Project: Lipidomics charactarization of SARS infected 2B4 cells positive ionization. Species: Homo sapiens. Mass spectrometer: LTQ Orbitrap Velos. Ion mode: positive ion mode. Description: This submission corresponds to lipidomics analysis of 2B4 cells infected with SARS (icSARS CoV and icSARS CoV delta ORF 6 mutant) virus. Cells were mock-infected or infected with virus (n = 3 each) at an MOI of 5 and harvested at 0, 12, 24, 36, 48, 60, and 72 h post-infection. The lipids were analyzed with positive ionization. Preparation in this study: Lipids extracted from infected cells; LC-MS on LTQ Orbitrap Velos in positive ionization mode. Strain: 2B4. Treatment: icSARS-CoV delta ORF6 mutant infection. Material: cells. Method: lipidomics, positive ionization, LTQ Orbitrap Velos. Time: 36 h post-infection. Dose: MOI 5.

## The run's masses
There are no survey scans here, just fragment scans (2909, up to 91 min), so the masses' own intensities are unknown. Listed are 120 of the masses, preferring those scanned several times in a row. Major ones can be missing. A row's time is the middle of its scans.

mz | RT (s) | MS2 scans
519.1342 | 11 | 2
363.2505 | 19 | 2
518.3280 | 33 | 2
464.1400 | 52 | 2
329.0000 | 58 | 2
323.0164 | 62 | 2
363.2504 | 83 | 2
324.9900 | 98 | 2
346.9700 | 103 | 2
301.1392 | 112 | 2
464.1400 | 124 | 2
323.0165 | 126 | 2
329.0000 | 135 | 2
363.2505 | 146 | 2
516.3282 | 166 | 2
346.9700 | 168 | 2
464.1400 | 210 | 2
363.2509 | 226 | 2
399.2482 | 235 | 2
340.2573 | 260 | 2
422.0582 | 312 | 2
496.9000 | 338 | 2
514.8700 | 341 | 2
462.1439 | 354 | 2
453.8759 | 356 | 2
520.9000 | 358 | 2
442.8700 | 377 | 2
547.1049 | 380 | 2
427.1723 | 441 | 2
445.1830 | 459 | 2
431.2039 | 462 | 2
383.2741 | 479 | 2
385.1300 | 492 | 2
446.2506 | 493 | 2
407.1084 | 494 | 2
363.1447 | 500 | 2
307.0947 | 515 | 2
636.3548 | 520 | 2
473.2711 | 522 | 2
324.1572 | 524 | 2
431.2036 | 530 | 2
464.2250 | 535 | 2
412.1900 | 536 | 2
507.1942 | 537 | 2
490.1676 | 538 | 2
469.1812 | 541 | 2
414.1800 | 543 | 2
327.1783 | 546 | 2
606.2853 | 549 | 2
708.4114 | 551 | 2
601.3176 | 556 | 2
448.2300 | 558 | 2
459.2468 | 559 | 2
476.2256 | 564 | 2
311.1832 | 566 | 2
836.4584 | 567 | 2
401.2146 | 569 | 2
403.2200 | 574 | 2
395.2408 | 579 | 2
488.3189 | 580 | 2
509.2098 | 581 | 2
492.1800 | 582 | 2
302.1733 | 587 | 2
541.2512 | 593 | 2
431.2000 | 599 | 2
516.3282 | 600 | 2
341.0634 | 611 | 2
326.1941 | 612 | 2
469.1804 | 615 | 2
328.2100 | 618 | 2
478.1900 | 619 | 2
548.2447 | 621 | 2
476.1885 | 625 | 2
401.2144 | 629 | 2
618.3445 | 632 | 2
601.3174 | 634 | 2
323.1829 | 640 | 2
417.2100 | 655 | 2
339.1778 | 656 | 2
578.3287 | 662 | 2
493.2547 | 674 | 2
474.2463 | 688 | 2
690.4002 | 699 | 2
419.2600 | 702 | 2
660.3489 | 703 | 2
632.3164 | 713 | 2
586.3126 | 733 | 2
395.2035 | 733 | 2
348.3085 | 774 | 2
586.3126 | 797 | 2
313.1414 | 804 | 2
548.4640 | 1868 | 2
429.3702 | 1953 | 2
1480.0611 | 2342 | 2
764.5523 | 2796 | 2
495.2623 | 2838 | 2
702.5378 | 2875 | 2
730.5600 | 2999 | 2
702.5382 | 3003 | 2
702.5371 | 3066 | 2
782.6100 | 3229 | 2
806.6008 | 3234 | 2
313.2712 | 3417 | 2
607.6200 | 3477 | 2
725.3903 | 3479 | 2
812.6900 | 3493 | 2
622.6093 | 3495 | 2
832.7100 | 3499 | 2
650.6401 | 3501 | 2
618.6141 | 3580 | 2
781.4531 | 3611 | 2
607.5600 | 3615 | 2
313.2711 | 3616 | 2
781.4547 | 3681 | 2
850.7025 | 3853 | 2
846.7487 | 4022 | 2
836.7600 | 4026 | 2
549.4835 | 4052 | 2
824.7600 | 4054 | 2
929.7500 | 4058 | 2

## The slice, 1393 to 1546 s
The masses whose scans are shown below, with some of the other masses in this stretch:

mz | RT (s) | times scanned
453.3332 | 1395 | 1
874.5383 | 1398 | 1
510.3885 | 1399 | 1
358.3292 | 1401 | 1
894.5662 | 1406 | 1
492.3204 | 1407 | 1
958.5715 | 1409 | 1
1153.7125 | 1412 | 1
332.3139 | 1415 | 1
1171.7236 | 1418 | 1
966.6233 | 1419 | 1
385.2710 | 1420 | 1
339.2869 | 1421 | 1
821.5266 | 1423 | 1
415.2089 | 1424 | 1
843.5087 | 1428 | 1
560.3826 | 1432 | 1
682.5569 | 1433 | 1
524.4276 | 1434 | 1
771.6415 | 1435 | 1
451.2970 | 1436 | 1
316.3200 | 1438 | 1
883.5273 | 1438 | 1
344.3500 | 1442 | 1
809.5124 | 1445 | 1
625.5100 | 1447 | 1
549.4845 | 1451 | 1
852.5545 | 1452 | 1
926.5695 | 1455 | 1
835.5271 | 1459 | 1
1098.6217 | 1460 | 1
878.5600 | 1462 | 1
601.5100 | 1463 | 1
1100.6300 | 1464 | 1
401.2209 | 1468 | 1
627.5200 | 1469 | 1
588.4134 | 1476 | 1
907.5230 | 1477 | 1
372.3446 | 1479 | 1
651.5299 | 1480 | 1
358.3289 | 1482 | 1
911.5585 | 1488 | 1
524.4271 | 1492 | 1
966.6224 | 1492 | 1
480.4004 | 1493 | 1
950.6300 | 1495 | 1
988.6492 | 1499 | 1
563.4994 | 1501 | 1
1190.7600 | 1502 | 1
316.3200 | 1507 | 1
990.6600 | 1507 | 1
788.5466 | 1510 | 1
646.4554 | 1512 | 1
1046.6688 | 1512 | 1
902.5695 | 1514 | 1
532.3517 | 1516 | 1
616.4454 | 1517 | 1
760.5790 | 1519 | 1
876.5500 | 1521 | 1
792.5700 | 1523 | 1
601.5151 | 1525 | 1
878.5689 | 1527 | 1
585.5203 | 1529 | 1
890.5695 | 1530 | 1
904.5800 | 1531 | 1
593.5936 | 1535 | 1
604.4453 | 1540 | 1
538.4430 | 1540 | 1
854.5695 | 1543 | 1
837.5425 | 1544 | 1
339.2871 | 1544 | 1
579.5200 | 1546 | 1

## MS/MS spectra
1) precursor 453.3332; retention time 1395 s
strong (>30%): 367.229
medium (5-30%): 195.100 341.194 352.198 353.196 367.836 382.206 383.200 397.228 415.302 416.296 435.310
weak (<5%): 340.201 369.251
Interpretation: Tentative composition C30H45O3+. A better scan would help confirm this.

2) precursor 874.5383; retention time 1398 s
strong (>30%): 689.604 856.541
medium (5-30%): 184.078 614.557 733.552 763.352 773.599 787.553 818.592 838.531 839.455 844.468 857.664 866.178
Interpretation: Tentative composition C45H81NO13P+. Another ion of the same compound would help confirm this.

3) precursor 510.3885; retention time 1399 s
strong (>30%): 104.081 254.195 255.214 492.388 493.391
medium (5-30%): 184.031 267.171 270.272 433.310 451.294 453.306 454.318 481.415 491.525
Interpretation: Ion formula C26H57NO6P+; adduct and structure open. A better scan would help confirm this.

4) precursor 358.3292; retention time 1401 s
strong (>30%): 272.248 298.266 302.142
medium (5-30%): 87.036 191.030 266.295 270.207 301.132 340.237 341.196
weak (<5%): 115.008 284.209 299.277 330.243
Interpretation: Ion formula C21H44NO3+; adduct and structure open. A better scan would help confirm this.

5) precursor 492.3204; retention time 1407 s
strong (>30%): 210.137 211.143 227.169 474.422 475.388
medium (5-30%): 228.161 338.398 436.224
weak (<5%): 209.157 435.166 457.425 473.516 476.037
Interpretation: Tentative composition C28H47NO4P+. Another ion of the same compound would help confirm this. Much of the strong signal is not assigned to this ion.

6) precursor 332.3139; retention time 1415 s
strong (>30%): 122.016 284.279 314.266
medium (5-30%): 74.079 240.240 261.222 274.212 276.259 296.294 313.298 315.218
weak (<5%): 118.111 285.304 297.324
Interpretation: Tentative composition C19H42NO3+. A better scan would help confirm this.

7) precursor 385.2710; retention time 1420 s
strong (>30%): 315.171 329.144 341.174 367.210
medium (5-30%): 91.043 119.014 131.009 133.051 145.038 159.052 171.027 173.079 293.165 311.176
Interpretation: Tentative composition C25H37O3+. A better scan would help confirm this. Much of the strong signal is not assigned to this ion.

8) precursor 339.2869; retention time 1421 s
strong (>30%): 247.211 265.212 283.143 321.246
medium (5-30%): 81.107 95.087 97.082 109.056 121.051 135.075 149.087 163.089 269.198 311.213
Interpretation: Tentative composition C21H39O3+. A better scan would help confirm this. Much of the strong signal is not assigned to this ion.

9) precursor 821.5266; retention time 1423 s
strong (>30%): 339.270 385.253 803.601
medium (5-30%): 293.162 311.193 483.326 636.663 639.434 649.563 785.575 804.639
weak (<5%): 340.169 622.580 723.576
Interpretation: Tentative composition C46H78O10P+. A better scan would help confirm this.

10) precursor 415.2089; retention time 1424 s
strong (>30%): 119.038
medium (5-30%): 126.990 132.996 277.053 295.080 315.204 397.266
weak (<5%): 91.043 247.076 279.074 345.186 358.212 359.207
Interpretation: Tentative composition C24H31O6+. A better scan would help confirm this. Much of the strong signal is not assigned to this ion.

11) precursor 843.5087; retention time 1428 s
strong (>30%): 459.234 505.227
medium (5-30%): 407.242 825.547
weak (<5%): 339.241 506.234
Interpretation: Tentative composition C46H77NaO10P+.

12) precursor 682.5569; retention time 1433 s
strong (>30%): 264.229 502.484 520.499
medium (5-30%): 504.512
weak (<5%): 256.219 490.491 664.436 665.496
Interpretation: Likely the lipid HexCer 34:1;O2 (C40H77NO8, [M+H-H2O]+). A better scan would help confirm this. (p = 0.76).
Peaks:
  504.512 C34H66NO+
  502.484 C30H64NO4+
  490.491 C33H64NO+
  264.229 C17H30NO+

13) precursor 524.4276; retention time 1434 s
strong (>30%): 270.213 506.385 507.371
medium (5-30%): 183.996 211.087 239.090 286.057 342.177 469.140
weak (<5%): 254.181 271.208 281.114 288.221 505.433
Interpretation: Ion formula C31H58NO5+; adduct and structure open. A better scan would help confirm this.

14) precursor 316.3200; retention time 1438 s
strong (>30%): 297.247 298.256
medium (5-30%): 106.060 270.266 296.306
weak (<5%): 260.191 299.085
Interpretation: Tentative composition C19H42NO2+. A better scan would help confirm this.

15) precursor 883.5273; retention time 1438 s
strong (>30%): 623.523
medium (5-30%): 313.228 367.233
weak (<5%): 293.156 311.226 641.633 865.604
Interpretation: Likely the lipid PI 38:6 (C47H79O13P, [M+H]+). A better scan would help confirm this. (p = 0.88)

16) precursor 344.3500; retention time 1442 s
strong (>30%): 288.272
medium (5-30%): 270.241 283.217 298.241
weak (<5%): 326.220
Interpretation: Tentative composition C21H46NO2+. A better scan would help confirm this. Much of the strong signal is not assigned to this ion.

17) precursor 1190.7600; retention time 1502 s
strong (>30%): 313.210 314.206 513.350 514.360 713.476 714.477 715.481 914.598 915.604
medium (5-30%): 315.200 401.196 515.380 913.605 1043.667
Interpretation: Tentative composition C63H106N5O16+. What was isolated is the M+2 isotope of that ion. (p = 0.53)

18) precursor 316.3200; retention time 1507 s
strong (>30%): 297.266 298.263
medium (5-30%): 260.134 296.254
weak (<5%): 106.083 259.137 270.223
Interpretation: Ion formula C19H42NO2+; adduct and structure open. A better scan would help confirm this. Much of the strong signal is not assigned to this ion.

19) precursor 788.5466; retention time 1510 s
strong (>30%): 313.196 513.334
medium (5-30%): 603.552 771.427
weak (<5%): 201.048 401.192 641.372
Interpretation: Likely formula C42H74O12 ([M+NH4]+, ion C42H78NO12+). A better scan would help confirm this. (p = 0.72).
Peaks:
  603.552 C36H75O6+
  513.334 C28H49O8+

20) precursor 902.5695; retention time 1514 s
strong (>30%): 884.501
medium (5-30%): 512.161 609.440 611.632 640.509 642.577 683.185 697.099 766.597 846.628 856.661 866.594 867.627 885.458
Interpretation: Tentative composition C47H85NO13P+. Another ion of the same compound would help confirm this. Much of the strong signal is not assigned to this ion.

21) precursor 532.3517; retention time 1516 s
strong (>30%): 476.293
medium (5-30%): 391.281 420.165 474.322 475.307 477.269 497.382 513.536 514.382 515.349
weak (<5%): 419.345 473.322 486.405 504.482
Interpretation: Tentative composition C31H51NO4P+. Another ion of the same compound would help confirm this. (p = 0.53).
Peaks:
  476.293 C27H43NO4P+ (C4H8 lost)

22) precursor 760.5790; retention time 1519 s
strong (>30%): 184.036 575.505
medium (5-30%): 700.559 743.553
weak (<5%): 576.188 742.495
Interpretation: Likely the lipid PC 34:1 (C42H82NO8P, [M+H]+). (p = 0.84).
Peaks:
  743.553 C42H80O8P+ (NH3 lost)
  700.559 C40H79NO6P+ (C2H4O2 lost)
  575.505 C37H67O4+
  184.036 C4H11NO5P+

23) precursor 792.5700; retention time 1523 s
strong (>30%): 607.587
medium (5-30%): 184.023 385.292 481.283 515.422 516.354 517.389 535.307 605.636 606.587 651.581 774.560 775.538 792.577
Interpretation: Likely the lipid PS 36:0 (C42H82NO10P, [M+H]+). A better scan would help confirm this. (p = 0.84).
Peaks:
  792.577 C42H83NO10P+ (precursor)
  775.538 C42H80O10P+ (NH3 lost)
  774.560 C42H81NO9P+ (H2O lost)
  651.581 C41H80O3P+
  385.292 C22H41O5+
  184.023 C7H6NO5+

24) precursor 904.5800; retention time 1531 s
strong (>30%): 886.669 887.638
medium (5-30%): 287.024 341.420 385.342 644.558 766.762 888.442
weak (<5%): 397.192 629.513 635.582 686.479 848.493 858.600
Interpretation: Tentative composition C47H87NO13P+. A better scan would help confirm this. Much of the strong signal is not assigned to this ion.

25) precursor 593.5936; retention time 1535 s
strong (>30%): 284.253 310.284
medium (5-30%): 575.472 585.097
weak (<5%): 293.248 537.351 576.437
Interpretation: Tentative composition C38H77N2O2+. A better scan would help confirm this. (p = 0.70).
Structure candidates for C38H76N2O2 [M+H]+, most likely first:
  CCCCCCCCCCCCCCCCCC(=O)NCCNC(=O)CCCCCCCCCCCCCCCCC: 12%
  other: 88%

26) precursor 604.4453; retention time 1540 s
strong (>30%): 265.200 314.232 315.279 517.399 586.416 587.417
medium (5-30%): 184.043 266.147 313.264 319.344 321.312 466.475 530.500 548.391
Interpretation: Tentative formulas, best first: C31H62N3O8+, score 0.17.

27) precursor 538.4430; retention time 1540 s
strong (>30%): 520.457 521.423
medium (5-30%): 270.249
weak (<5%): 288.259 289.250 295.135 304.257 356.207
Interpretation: Tentative composition C32H60NO5+. A better scan would help confirm this.

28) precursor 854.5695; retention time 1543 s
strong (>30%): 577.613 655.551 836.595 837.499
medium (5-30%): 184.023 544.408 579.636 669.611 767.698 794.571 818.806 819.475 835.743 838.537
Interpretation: Tentative composition C43H85NO13P+. A better scan would help confirm this.

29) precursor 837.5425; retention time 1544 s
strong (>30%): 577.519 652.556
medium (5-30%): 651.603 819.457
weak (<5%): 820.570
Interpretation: Tentative composition C43H82O13P+. Another ion of the same compound would help confirm this. (p = 0.55).
Peaks:
  577.519 C37H69O4+

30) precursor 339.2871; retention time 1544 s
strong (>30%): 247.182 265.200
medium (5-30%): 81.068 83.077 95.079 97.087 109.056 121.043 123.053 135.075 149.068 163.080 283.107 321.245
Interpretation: Ion formula C21H39O3+; adduct and structure open. A better scan would help confirm this. Much of the strong signal is not assigned to this ion.

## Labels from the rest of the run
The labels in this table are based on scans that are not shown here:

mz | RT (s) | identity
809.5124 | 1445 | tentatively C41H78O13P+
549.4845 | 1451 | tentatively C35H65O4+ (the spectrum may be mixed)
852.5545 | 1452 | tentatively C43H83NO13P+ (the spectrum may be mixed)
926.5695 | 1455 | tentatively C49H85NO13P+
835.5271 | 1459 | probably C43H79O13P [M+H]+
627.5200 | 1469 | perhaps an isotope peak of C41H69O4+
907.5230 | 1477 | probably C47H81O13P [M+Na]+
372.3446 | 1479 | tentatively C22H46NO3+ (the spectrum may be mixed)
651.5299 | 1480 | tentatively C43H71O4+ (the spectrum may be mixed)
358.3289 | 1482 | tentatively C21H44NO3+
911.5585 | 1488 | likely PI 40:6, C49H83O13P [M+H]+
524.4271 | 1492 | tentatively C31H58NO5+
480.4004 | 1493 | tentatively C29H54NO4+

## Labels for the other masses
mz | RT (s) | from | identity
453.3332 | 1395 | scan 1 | tentatively C30H45O3+
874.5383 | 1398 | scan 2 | tentatively C45H81NO13P+
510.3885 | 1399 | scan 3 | probably C26H57NO6P+
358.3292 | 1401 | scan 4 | probably C21H44NO3+
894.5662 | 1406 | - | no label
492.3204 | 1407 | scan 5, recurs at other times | tentatively C28H47NO4P+ (the spectrum may be mixed) (perhaps background, or a peak's tail)
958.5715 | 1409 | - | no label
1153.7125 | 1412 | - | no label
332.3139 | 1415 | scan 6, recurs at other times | tentatively C19H42NO3+ (perhaps background, or a peak's tail)
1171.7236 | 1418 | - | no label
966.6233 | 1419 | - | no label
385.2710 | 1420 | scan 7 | tentatively C25H37O3+ (the spectrum may be mixed)
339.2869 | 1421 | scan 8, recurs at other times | tentatively C21H39O3+ (the spectrum may be mixed) (perhaps background, or a peak's tail)
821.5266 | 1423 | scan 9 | tentatively C46H78O10P+
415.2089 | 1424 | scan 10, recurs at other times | tentatively C24H31O6+ (the spectrum may be mixed) (perhaps background, or a peak's tail)
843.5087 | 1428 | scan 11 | tentatively C46H77NaO10P+
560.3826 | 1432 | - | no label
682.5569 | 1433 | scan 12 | likely HexCer 34:1;O2, C40H77NO8 [M+H-H2O]+
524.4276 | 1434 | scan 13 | probably C31H58NO5+
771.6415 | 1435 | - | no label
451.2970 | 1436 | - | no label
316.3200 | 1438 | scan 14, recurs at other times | tentatively C19H42NO2+ (perhaps background, or a peak's tail)
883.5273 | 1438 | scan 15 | likely PI 38:6, C47H79O13P [M+H]+
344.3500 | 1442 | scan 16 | tentatively C21H46NO2+ (the spectrum may be mixed)
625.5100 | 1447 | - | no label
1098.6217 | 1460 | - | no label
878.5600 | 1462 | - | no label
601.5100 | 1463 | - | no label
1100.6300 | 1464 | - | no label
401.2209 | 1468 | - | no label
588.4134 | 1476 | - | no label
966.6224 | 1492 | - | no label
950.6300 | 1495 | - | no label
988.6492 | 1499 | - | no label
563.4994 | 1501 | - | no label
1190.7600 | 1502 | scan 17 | perhaps an isotope peak of C63H106N5O16+
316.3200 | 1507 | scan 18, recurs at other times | probably C19H42NO2+ (the spectrum may be mixed) (perhaps background, or a peak's tail)
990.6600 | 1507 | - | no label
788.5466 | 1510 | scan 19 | probably C42H74O12 [M+NH4]+
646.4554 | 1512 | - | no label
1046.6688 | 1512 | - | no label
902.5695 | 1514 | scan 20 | tentatively C47H85NO13P+ (the spectrum may be mixed)
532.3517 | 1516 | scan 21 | tentatively C31H51NO4P+
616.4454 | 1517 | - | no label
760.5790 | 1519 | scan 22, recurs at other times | likely PC 34:1, C42H82NO8P [M+H]+ (perhaps background, or a peak's tail)
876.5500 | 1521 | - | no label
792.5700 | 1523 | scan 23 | likely PS 36:0, C42H82NO10P [M+H]+
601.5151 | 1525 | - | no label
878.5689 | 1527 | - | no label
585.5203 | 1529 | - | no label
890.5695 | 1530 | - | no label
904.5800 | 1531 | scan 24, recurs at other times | tentatively C47H87NO13P+ (the spectrum may be mixed) (perhaps background, or a peak's tail)
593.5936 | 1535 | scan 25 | tentatively C38H77N2O2+
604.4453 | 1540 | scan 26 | no label
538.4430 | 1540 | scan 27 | tentatively C32H60NO5+
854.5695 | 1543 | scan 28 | tentatively C43H85NO13P+
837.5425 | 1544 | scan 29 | tentatively C43H82O13P+
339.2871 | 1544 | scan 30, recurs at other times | probably C21H39O3+ (the spectrum may be mixed) (perhaps background, or a peak's tail)
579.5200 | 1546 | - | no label